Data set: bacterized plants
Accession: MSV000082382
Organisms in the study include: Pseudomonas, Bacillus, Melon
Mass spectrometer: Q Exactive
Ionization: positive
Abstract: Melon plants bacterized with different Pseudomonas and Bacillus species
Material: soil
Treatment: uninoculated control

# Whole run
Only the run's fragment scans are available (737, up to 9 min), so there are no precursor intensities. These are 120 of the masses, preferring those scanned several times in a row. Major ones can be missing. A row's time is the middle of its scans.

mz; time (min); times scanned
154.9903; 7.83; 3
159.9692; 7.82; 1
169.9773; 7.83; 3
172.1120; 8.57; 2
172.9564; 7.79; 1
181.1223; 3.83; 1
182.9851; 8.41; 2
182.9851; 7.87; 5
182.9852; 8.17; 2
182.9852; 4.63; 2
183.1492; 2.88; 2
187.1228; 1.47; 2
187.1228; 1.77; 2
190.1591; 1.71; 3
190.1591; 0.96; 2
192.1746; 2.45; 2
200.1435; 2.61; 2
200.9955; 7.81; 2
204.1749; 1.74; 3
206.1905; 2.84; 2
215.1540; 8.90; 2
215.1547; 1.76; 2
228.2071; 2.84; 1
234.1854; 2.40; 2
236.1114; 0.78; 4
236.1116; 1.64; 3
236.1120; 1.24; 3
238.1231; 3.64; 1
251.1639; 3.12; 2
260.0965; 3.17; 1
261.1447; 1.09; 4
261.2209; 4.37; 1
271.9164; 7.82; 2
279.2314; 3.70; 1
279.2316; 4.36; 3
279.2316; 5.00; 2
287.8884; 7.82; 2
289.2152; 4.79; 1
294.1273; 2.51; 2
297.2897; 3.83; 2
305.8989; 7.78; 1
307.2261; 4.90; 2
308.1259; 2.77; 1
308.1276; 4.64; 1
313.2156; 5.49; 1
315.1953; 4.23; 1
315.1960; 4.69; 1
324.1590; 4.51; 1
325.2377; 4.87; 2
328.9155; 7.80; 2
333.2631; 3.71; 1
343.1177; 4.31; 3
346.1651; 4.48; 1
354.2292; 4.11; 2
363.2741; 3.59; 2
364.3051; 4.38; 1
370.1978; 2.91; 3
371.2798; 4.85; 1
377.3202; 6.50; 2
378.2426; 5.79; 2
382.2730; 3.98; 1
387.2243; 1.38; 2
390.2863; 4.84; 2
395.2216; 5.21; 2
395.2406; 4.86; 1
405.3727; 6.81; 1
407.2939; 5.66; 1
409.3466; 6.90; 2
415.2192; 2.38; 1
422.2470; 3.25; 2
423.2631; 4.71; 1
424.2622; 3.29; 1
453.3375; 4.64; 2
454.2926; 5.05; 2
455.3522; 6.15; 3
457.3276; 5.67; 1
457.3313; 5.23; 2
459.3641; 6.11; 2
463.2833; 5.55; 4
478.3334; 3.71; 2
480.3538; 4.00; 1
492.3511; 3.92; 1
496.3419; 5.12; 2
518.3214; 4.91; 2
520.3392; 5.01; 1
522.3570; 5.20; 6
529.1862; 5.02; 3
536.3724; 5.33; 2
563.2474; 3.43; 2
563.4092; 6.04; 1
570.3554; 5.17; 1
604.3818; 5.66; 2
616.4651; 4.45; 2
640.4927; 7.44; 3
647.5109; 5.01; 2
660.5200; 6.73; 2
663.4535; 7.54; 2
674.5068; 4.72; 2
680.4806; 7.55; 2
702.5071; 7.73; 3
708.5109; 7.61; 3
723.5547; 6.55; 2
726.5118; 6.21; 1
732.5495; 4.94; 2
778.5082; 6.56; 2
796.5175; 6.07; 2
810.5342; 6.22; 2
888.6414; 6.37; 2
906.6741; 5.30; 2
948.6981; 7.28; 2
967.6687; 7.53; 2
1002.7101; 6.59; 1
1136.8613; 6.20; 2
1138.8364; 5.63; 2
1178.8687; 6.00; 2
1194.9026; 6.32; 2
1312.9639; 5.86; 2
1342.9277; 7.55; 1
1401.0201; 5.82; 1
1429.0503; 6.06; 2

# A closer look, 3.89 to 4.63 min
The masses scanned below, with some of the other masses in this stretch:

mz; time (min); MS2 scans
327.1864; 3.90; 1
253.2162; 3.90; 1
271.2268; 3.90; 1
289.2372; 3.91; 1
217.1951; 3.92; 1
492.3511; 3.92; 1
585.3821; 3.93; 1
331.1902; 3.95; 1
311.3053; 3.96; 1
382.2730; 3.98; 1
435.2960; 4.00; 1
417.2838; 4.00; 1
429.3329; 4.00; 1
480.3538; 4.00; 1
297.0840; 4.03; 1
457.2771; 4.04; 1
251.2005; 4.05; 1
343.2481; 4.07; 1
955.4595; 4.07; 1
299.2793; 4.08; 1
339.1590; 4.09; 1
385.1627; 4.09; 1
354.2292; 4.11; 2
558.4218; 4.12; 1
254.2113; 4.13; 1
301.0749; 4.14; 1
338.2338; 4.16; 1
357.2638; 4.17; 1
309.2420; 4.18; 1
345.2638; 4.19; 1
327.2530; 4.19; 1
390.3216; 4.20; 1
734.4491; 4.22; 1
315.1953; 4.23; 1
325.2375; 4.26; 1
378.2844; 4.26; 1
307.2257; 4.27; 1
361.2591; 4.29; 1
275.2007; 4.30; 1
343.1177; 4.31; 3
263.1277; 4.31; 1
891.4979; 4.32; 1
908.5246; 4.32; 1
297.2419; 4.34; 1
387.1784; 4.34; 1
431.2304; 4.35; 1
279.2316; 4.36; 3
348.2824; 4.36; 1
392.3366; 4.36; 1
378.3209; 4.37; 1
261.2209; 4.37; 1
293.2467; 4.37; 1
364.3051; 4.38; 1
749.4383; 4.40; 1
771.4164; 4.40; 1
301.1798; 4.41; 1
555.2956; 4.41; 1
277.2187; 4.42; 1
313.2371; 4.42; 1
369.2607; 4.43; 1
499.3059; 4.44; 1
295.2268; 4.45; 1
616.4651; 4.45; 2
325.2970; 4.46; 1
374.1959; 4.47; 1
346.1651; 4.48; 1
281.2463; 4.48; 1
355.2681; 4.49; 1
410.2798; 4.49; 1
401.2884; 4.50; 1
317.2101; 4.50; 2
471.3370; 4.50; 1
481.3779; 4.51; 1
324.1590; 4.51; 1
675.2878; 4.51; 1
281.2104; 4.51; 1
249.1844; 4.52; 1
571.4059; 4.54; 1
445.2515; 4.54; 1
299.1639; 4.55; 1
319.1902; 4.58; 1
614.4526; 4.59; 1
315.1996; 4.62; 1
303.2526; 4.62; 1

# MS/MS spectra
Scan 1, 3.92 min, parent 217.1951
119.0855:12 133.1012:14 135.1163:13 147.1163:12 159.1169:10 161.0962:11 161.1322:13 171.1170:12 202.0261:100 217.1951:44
Ion formula C16H25+; adduct and structure open.

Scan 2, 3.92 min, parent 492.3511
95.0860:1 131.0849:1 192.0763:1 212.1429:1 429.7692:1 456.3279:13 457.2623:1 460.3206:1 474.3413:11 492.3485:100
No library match. Ranked ion formulas (unconfirmed): C29H50NO3S+, score 0.65. If right, neutral C29H49NO3S, [M+H]+. Assuming C29H50NO3S+: fragments: 474.3413 C29H48NO2S+, 456.3279 C29H46NOS+, 212.1429 C15H18N+, 131.0849 C10H11+, 95.0860 C7H11+. Neutral losses: H2O to 474.3413, 2 H2O to 456.3279.

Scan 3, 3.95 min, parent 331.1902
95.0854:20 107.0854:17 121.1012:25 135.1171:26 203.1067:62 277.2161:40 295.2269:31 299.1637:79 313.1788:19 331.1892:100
Ion C20H27O4+, likely [M+H]+ of C20H26O4; structure open.
Structure candidates for C20H26O4 [M+H]+, most likely first: 6% 15-Hydroxy-7-oxodehydroabietic acid, CC(C)(O)c1ccc2c(c1)C(=O)CC1C(C)(C(=O)O)CCCC21C; 6% C=C1C(=O)C23CCC4C(C(=O)OC)CC(=O)CC4(C)C2CCC1C3; 4% C=C1CCC2C(C)(C(=O)O)CCCC2(C)C1C=C1OC(=O)C=C1C; 84% other
Annotated peaks: m/z 95.0854 C7H11+; m/z 107.0854 C8H11+; m/z 135.1171 C10H15+ loss of C10H12O4; m/z 203.1067 C13H15O2+ loss of C7H12O2; m/z 299.1637 C19H23O3+ loss of CH4O; m/z 313.1788 C20H25O3+ loss of H2O; m/z 331.1892 C20H27O4+ precursor

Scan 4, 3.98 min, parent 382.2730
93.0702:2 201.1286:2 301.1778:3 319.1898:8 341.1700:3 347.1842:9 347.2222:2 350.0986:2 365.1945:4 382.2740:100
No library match. No confident formula. Fragments with one fitting formula: 93.0702 C7H9+.

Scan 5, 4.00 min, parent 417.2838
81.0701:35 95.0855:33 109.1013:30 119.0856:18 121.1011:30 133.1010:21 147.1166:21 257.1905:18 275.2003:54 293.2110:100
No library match. Ranked ion formulas (unconfirmed): C23H37N4O3+, score 0.15. Fragments with one fitting formula: 147.1166 C11H15+, 133.1010 C10H13+, 119.0856 C9H11+, 109.1013 C8H13+, 95.0855 C7H11+, 81.0701 C6H9+.

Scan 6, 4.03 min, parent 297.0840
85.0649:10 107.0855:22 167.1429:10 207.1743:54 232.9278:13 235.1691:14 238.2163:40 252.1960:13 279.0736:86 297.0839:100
[M+H]+ of C14H11F3N2O2, probably Flunixin, Cc1c(Nc2ncccc2C(=O)O)cccc1C(F)(F)F.

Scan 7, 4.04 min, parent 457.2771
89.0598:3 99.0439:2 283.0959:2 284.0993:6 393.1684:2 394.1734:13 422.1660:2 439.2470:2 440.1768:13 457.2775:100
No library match. No confident formula. Fragments with one fitting formula: 89.0598 C4H9O2+.

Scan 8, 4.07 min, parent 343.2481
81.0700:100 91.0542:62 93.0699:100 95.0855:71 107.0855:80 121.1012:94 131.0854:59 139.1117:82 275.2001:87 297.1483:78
Tentatively the lipid FA 18:2;O3 methyl ester (C19H34O5, [M+H]+).
Annotated peaks: m/z 81.0700 C6H9+; m/z 91.0542 C7H7+; m/z 93.0699 C7H9+; m/z 95.0855 C7H11+; m/z 107.0855 C8H11+; m/z 131.0854 C10H11+; m/z 139.1117 C9H15O+; m/z 275.2001 C18H27O2+

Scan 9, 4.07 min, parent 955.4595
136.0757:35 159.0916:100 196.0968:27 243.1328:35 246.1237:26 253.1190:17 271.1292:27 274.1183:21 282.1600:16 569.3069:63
Ion C49H63N8O12+, likely [M+H]+ of C49H62N8O12; structure open.
Annotated peaks: m/z 136.0757 C8H10NO+; m/z 159.0916 C10H11N2+; m/z 196.0968 C10H14NO3+; m/z 246.1237 C13H16N3O2+; m/z 274.1183 C14H16N3O3+; m/z 282.1600 C17H20N3O+

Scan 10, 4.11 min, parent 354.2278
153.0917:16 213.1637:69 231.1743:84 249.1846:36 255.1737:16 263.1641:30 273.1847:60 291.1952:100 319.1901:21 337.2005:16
Ion C19H32NO5+, likely [M+NH4]+ of C19H28O5; structure open.
Annotated peaks: m/z 153.0917 C9H13O2+; m/z 213.1637 C16H21+; m/z 231.1743 C16H23O+ loss of C3H9NO4; m/z 249.1846 C16H25O2+ loss of C3H7NO3; m/z 255.1737 C18H23O+; m/z 263.1641 C16H23O3+ loss of C3H9NO2; m/z 273.1847 C18H25O2+; m/z 291.1952 C18H27O3+ loss of CH5NO2; m/z 319.1901 C19H27O4+ loss of H2O + NH3; m/z 337.2005 C19H29O5+ loss of NH3

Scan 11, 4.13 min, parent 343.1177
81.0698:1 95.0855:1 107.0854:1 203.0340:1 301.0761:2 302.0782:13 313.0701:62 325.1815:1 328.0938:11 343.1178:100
[M+H]+ of C19H18O6; probably 6-Demethoxytangeretin, COc1ccc(-c2cc(=O)c3c(OC)cc(OC)c(OC)c3o2)cc1 or a near isomer. Likely class: Flavonoids.
Structure candidates for C19H18O6 [M+H]+, most likely first: 23% 6-Demethoxytangeretin, COc1ccc(-c2cc(=O)c3c(OC)cc(OC)c(OC)c3o2)cc1; 8% Scutellarein tetramethyl ether, COc1ccc(-c2cc(=O)c3c(OC)c(OC)c(OC)cc3o2)cc1; 69% other
Annotated peaks: m/z 302.0782 C16H14O6+•; m/z 313.0701 C17H13O6+ loss of C2H6; m/z 328.0938 C18H16O6+•; m/z 343.1178 C19H19O6+ precursor

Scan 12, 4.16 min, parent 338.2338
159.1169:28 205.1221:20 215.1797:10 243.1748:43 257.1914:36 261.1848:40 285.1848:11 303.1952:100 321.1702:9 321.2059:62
Ion C19H32NO4+, likely [M+NH4]+ of C19H28O4; structure open.
Structure candidates for C19H28O4 [M+NH4]+, most likely first: 9% CC12COC(=O)CC1CCC1C2C(=O)CC2(C)C1CCC2(C)O; 7% CC12C(=O)OC(=O)CC1CCC1C2CCC2(C)C1CCC2(C)O; 4% CC(=O)C1OC(=O)CC2C1(C)CCC1C(C)(C)C(=O)CCC12C; 80% other
Annotated peaks: m/z 159.1169 C12H15+ loss of C7H17NO4; m/z 205.1221 C13H17O2+ loss of C6H15NO2; m/z 215.1797 C16H23+ loss of C3H9NO4; m/z 243.1748 C17H23O+; m/z 257.1914 C18H25O+; m/z 261.1848 C17H25O2+ loss of C2H7NO2; m/z 285.1848 C19H25O2+ loss of 2 H2O + NH3; m/z 303.1952 C19H27O3+ loss of H2O + NH3; m/z 321.2059 C19H29O4+ loss of NH3

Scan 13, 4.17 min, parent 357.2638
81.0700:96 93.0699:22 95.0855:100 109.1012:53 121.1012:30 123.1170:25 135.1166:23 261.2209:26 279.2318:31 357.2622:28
Ion C20H37O5+, likely [M+H]+ of C20H36O5; structure open.
Annotated peaks: m/z 81.0700 C6H9+; m/z 93.0699 C7H9+; m/z 95.0855 C7H11+; m/z 109.1012 C8H13+; m/z 123.1170 C9H15+; m/z 135.1166 C10H15+; m/z 261.2209 C18H29O+; m/z 279.2318 C18H31O2+ loss of C2H6O3; m/z 357.2622 C20H37O5+ precursor

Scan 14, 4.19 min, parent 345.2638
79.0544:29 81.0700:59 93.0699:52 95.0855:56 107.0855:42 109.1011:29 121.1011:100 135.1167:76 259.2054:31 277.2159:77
Tentatively the lipid FA 18:1;O3 methyl ester (C19H36O5, [M+H]+).
Annotated peaks: m/z 79.0544 C6H7+; m/z 81.0700 C6H9+; m/z 93.0699 C7H9+; m/z 95.0855 C7H11+; m/z 107.0855 C8H11+; m/z 109.1011 C8H13+; m/z 135.1167 C10H15+; m/z 259.2054 C18H27O+; m/z 277.2159 C18H29O2+

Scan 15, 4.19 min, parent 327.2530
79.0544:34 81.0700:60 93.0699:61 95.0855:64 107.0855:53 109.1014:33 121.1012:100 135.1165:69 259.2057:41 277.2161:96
Appears at about the same time as scan 14, and the two masses fit one molecule, C19H36O5, as [M+H]+ there and [M+H-H2O]+ here. That would make the ion C19H35O4+.
Annotated peaks: m/z 79.0544 C6H7+; m/z 81.0700 C6H9+; m/z 93.0699 C7H9+; m/z 95.0855 C7H11+; m/z 107.0855 C8H11+; m/z 109.1014 C8H13+; m/z 135.1165 C10H15+ loss of C9H20O4; m/z 259.2057 C18H27O+; m/z 277.2161 C18H29O2+

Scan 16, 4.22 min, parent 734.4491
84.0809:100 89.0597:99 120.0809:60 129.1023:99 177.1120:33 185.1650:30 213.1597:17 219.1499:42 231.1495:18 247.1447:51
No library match. No confident formula. Fragments with one fitting formula: 120.0809 C8H10N+, 89.0597 C4H9O2+, 84.0809 C5H10N+.

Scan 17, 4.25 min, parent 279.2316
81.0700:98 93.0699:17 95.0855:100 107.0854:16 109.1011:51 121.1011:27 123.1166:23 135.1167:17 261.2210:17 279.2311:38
FA 18:3, C18H30O2, [M+H]+ (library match). (fatty acid).
Annotated peaks: m/z 81.0700 C6H9+ loss of C12H22O2; m/z 93.0699 C7H9+ loss of C11H22O2; m/z 95.0855 C7H11+ loss of C11H20O2; m/z 107.0854 C8H11+ loss of C10H20O2; m/z 109.1011 C8H13+ loss of C10H18O2; m/z 123.1166 C9H15+ loss of C9H16O2; m/z 135.1167 C10H15+ loss of C8H16O2; m/z 261.2210 C18H29O+ loss of H2O; m/z 279.2311 C18H31O2+ precursor

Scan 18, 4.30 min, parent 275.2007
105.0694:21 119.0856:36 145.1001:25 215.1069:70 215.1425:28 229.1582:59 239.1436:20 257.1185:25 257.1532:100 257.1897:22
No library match. No confident formula. Neutral losses: H2O to 257.1897, C2H6O to 229.1582. Fragments with one fitting formula: 119.0856 C9H11+, 105.0694 C8H9+.

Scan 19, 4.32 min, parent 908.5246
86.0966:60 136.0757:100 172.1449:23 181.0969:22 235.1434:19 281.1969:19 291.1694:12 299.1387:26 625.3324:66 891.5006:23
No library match. No confident formula. Neutral losses: NH3 to 891.5006. Fragments with one fitting formula: 86.0966 C5H12N+.

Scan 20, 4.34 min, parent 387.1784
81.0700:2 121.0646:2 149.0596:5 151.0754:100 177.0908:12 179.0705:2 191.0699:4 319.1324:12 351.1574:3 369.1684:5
Tentatively Arctigenin methyl ether, COc1ccc(CC2COC(=O)C2Cc2ccc(OC)c(OC)c2)cc1OC (C22H26O6, [M+H]+). Likely class: Furanoid lignans.
Structure candidates for C22H26O6 [M+H]+, most likely first: 52% Arctigenin methyl ether, COc1ccc(CC2COC(=O)C2Cc2ccc(OC)c(OC)c2)cc1OC; 48% other
Annotated peaks: m/z 149.0596 C9H9O2+; m/z 151.0754 C9H11O2+; m/z 177.0908 C11H13O2+; m/z 191.0699 C11H11O3+ loss of C11H16O3; m/z 319.1324 C21H19O3+; m/z 369.1684 C22H25O5+ loss of H2O

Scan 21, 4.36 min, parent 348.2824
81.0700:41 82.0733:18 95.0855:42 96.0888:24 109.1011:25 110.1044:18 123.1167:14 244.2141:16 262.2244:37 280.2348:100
Ion formula C19H39O5+; adduct and structure open. What was isolated is the M+1 isotope of that ion.

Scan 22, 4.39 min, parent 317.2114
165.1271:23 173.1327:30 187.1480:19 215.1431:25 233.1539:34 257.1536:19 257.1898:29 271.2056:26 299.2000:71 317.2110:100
Ion formula C20H29O3+; adduct and structure open.
Annotated peaks: m/z 165.1271 C11H17O+ loss of C9H12O2; m/z 173.1327 C13H17+ loss of C7H12O3; m/z 187.1480 C14H19+ loss of C6H10O3; m/z 215.1431 C15H19O+ loss of C5H10O2; m/z 233.1539 C15H21O2+ loss of C5H8O; m/z 257.1536 C17H21O2+ loss of C3H8O; m/z 257.1898 C18H25O+ loss of C2H4O2; m/z 271.2056 C19H27O+ loss of CH2O2; m/z 299.2000 C20H27O2+ loss of H2O; m/z 317.2110 C20H29O3+ precursor

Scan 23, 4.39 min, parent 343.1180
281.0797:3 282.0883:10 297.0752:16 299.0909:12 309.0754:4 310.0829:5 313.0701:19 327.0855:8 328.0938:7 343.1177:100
Level 2: 7,3',4',5'-tetramethoxyflavone | C19H18O6 | [M+H]+ | COc1ccc2c(=O)cc(-c3cc(OC)c(OC)c(OC)c3)oc2c1 Ambiguous: zapotin (COc1cccc(OC)c1-c1cc(=O)c2c(OC)c(OC)ccc2o1) fits too. (Phenylpropanoids and polyketides / Flavonoids).
Annotated peaks: m/z 281.0797 C17H13O4+ loss of C2H6O2; m/z 282.0883 C17H14O4+•; m/z 297.0752 C17H13O5+ loss of C2H6O; m/z 299.0909 C17H15O5+ loss of C2H4O; m/z 309.0754 C18H13O5+; m/z 310.0829 C18H14O5+•; m/z 313.0701 C17H13O6+ loss of C2H6; m/z 327.0855 C18H15O6+ loss of CH4; m/z 328.0938 C18H16O6+•; m/z 343.1177 C19H19O6+ precursor

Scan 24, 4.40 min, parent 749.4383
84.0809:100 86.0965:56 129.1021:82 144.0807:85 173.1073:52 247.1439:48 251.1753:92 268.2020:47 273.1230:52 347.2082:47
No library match. No confident formula. Fragments with one fitting formula: 173.1073 C11H13N2+, 144.0807 C10H10N+, 86.0965 C5H12N+, 84.0809 C5H10N+.

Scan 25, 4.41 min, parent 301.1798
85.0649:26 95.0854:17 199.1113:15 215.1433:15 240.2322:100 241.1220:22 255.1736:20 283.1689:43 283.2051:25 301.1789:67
Ion formula C19H25O3+; adduct and structure open.
Annotated peaks: m/z 85.0649 C5H9O+; m/z 95.0854 C7H11+; m/z 199.1113 C14H15O+ loss of C5H10O2; m/z 215.1433 C15H19O+ loss of C4H6O2; m/z 241.1220 C16H17O2+ loss of C3H8O; m/z 255.1736 C18H23O+ loss of CH2O2; m/z 283.1689 C19H23O2+ loss of H2O; m/z 301.1789 C19H25O3+ precursor

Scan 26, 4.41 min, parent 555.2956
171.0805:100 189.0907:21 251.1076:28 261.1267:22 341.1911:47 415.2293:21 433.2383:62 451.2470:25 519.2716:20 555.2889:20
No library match. No confident formula.

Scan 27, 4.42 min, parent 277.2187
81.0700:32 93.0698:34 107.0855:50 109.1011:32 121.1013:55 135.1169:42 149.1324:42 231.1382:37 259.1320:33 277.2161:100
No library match. No confident formula.

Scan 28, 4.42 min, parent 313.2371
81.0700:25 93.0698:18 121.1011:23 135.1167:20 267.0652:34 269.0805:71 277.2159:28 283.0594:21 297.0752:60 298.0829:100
Best ion formula, uncertain: C18H33O4+.

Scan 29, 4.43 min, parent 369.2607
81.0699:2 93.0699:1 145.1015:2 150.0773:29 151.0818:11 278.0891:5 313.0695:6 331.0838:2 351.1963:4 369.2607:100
Ion formula C19H38NaO5+; adduct and structure open. This ion alone may not settle the call.

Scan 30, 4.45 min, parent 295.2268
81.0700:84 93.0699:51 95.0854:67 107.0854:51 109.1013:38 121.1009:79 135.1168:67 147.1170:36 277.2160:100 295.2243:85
[M+H]+ of C18H30O3. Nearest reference: FA 18:3;O; the fit is partial. Only the carbons, unsaturation and extra oxygens of the chain are known. Belongs to fatty acid.
Annotated peaks: m/z 81.0700 C6H9+; m/z 93.0699 C7H9+; m/z 95.0854 C7H11+; m/z 107.0854 C8H11+ loss of C10H20O3; m/z 109.1013 C8H13+ loss of C10H18O3; m/z 135.1168 C10H15+ loss of C8H16O3; m/z 147.1170 C11H15+ loss of C7H16O3; m/z 277.2160 C18H29O2+ loss of H2O; m/z 295.2243 C18H31O3+ precursor

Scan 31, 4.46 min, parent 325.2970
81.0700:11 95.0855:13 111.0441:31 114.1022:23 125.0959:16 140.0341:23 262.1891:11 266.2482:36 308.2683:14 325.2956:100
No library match. No confident formula. Fragments with one fitting formula: 114.1022 C5H12N3+, 95.0855 C7H11+, 81.0700 C6H9+.

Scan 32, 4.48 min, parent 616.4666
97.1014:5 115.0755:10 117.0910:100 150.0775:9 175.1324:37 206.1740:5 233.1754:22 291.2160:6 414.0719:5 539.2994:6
[M+NH4]+ of C30H62O11: PPG (10), CC(O)COC(C)COC(C)COC(C)COC(C)COC(C)COC(C)COC(C)COC(C)COC(C)CO, or an isomer much like it. Likely class: Organooxygen compounds.
Structure candidates for C30H62O11 [M+NH4]+, most likely first: 46% PPG (10), CC(O)COC(C)COC(C)COC(C)COC(C)COC(C)COC(C)COC(C)COC(C)COC(C)CO; 10% CC(O)COC(C)COC(C)COC(C)COC(C)COCC(C)OCC(C)OCC(C)OCC(C)OCC(C)O; 44% other
Annotated peaks: m/z 97.1014 C7H13+; m/z 115.0755 C6H11O2+; m/z 117.0910 C6H13O2+; m/z 175.1324 C9H19O3+; m/z 206.1740 C10H24NO3+; m/z 233.1754 C12H25O4+; m/z 291.2160 C15H31O5+

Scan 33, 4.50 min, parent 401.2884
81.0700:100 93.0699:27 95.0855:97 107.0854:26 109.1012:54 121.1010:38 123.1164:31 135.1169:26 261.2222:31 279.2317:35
Best ion formula, uncertain: C22H41O6+.
Annotated peaks: m/z 81.0700 C6H9+; m/z 93.0699 C7H9+; m/z 95.0855 C7H11+; m/z 107.0854 C8H11+; m/z 109.1012 C8H13+; m/z 123.1164 C9H15+; m/z 135.1169 C10H15+; m/z 279.2317 C18H31O2+ loss of C4H10O4

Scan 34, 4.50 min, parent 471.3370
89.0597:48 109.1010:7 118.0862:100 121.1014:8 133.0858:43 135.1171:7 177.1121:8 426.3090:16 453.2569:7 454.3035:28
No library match. No confident formula. Fragments with one fitting formula: 135.1171 C10H15+, 118.0862 C5H12NO2+, 109.1010 C8H13+, 89.0597 C4H9O2+.

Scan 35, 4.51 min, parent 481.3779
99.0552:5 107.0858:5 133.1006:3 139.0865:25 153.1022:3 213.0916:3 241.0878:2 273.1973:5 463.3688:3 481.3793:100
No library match. Ranked ion formulas (unconfirmed): C31H49N2O2+, score 0.89. If right, neutral C31H48N2O2, [M+H]+. Assuming C31H49N2O2+: assigned ions: 463.3688 C31H47N2O+, 273.1973 C17H25N2O+, 213.0916 C14H13O2+, 153.1022 C8H13N2O+, 139.0865 C7H11N2O+, 133.1006 C10H13+, 107.0858 C8H11+, 99.0552 C4H7N2O+. Neutral losses: H2O to 463.3688.

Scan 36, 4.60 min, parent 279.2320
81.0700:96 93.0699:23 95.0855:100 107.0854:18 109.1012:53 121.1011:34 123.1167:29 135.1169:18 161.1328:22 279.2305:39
Ion formula C18H31O2+; adduct and structure open.
Annotated peaks: m/z 81.0700 C6H9+ loss of C12H22O2; m/z 93.0699 C7H9+ loss of C11H22O2; m/z 95.0855 C7H11+ loss of C11H20O2; m/z 107.0854 C8H11+ loss of C10H20O2; m/z 109.1012 C8H13+ loss of C10H18O2; m/z 123.1167 C9H15+ loss of C9H16O2; m/z 135.1169 C10H15+ loss of C8H16O2; m/z 161.1328 C12H17+ loss of C6H14O2; m/z 279.2305 C18H31O2+ precursor

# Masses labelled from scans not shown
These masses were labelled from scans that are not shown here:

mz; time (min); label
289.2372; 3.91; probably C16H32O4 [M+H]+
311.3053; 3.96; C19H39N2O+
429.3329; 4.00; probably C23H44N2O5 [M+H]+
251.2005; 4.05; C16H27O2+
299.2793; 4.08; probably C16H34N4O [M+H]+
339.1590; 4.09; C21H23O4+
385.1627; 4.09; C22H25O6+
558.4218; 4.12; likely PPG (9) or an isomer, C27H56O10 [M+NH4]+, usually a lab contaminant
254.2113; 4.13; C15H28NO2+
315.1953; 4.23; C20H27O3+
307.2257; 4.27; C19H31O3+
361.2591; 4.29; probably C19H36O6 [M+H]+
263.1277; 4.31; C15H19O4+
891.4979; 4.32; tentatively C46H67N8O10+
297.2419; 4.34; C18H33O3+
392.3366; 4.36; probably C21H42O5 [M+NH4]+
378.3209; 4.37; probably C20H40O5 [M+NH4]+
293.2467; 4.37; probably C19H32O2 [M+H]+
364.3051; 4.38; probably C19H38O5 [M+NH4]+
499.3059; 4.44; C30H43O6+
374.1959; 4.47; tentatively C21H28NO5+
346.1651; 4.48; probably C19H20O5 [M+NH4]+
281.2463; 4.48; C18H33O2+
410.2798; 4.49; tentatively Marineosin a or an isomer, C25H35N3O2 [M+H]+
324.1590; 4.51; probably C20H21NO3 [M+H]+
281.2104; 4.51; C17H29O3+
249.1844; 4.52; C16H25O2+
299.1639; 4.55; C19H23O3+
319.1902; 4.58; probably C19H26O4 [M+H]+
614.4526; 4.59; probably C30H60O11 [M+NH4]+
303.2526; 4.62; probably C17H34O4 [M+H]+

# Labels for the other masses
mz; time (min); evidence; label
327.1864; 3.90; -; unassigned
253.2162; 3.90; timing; probably [M+H-2H2O]+ of the molecule that gives 289.2372 (C16H32O4)
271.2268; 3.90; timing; probably [M+H-H2O]+ of the molecule that gives 289.2372 (C16H32O4)
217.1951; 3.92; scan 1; probably C16H25+
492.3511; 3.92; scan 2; unassigned
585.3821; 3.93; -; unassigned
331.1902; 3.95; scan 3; probably C20H26O4 [M+H]+
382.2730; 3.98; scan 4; unassigned
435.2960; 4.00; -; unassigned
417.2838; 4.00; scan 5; unassigned
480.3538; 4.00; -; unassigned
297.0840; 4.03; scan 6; likely Flunixin, C14H11F3N2O2 [M+H]+
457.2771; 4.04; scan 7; unassigned
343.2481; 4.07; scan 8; tentatively FA 18:2;O3 methyl ester, C19H34O5 [M+H]+
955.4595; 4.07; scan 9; probably C49H62N8O12 [M+H]+
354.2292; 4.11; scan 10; probably C19H28O5 [M+NH4]+
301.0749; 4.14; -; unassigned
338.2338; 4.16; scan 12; probably C19H28O4 [M+NH4]+
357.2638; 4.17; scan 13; probably C20H36O5 [M+H]+
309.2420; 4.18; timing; probably [M+H-2H2O]+ of the molecule that gives 345.2638 (tentatively FA 18:1;O3 methyl ester)
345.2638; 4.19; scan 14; tentatively FA 18:1;O3 methyl ester, C19H36O5 [M+H]+
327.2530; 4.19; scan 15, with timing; probably [M+H-H2O]+ of the molecule that gives 345.2638 (tentatively FA 18:1;O3 methyl ester)
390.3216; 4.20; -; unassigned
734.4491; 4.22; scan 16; unassigned
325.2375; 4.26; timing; probably [M+H-2H2O]+ of the molecule that gives 361.2591 (C19H36O6)
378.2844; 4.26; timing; probably [M+NH4]+ of the molecule that gives 361.2591 (C19H36O6)
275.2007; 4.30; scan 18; unassigned
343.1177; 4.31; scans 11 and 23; likely 6-Demethoxytangeretin or an isomer, C19H18O6 [M+H]+
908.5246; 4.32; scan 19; unassigned
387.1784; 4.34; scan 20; tentatively Arctigenin methyl ether, C22H26O6 [M+H]+
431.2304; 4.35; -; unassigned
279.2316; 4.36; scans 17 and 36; putatively FA 18:3, C18H30O2 [M+H]+
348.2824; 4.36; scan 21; perhaps an isotope peak of C19H39O5+
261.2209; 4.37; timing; probably [M+H-H2O]+ of the molecule that gives 279.2316 (putatively FA 18:3)
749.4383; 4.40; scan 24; unassigned
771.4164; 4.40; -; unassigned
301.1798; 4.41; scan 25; C19H25O3+
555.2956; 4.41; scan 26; unassigned
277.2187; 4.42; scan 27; unassigned
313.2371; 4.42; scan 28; tentatively C18H33O4+
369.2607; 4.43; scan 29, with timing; probably [M+Na]+ of the molecule that gives 364.3051 (C19H38O5)
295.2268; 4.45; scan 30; tentatively FA 18:3;O or an isomer, C18H30O3 [M+H]+
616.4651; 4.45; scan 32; PPG (10) or an isomer, C30H62O11 [M+NH4]+, usually a lab contaminant
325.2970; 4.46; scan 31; unassigned
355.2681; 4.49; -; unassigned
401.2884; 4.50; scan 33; tentatively C22H41O6+
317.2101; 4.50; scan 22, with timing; C20H29O3+, though it may just be [M+Na]+ of the molecule that gives 295.2268 (tentatively FA 18:3;O or an isomer)
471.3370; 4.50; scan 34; unassigned
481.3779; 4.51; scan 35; unassigned
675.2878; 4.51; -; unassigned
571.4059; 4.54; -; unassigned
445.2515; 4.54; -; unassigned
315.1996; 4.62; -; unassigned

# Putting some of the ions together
- At 3.91 min, 3 masses probably come from one molecule, C16H32O4: 289.2372 [M+H]+, 271.2268 [M+H-H2O]+ and 253.2162 [M+H-2H2O]+.
- At 4.19 min, 3 masses probably come from one molecule, tentatively FA 18:1;O3 methyl ester (C19H36O5): 345.2638 [M+H]+, 327.2530 [M+H-H2O]+ and 309.2420 [M+H-2H2O]+.
- At 4.29 min, 3 masses probably come from one molecule, C19H36O6: 361.2591 [M+H]+, 378.2844 [M+NH4]+ and 325.2375 [M+H-2H2O]+.
- At 4.36 min, 2 masses probably come from one molecule, putatively FA 18:3 (C18H30O2): 279.2316 [M+H]+ and 261.2209 [M+H-H2O]+.
- At 4.38 min, 2 masses probably come from one molecule, C19H38O5: 364.3051 [M+NH4]+ and 369.2607 [M+Na]+.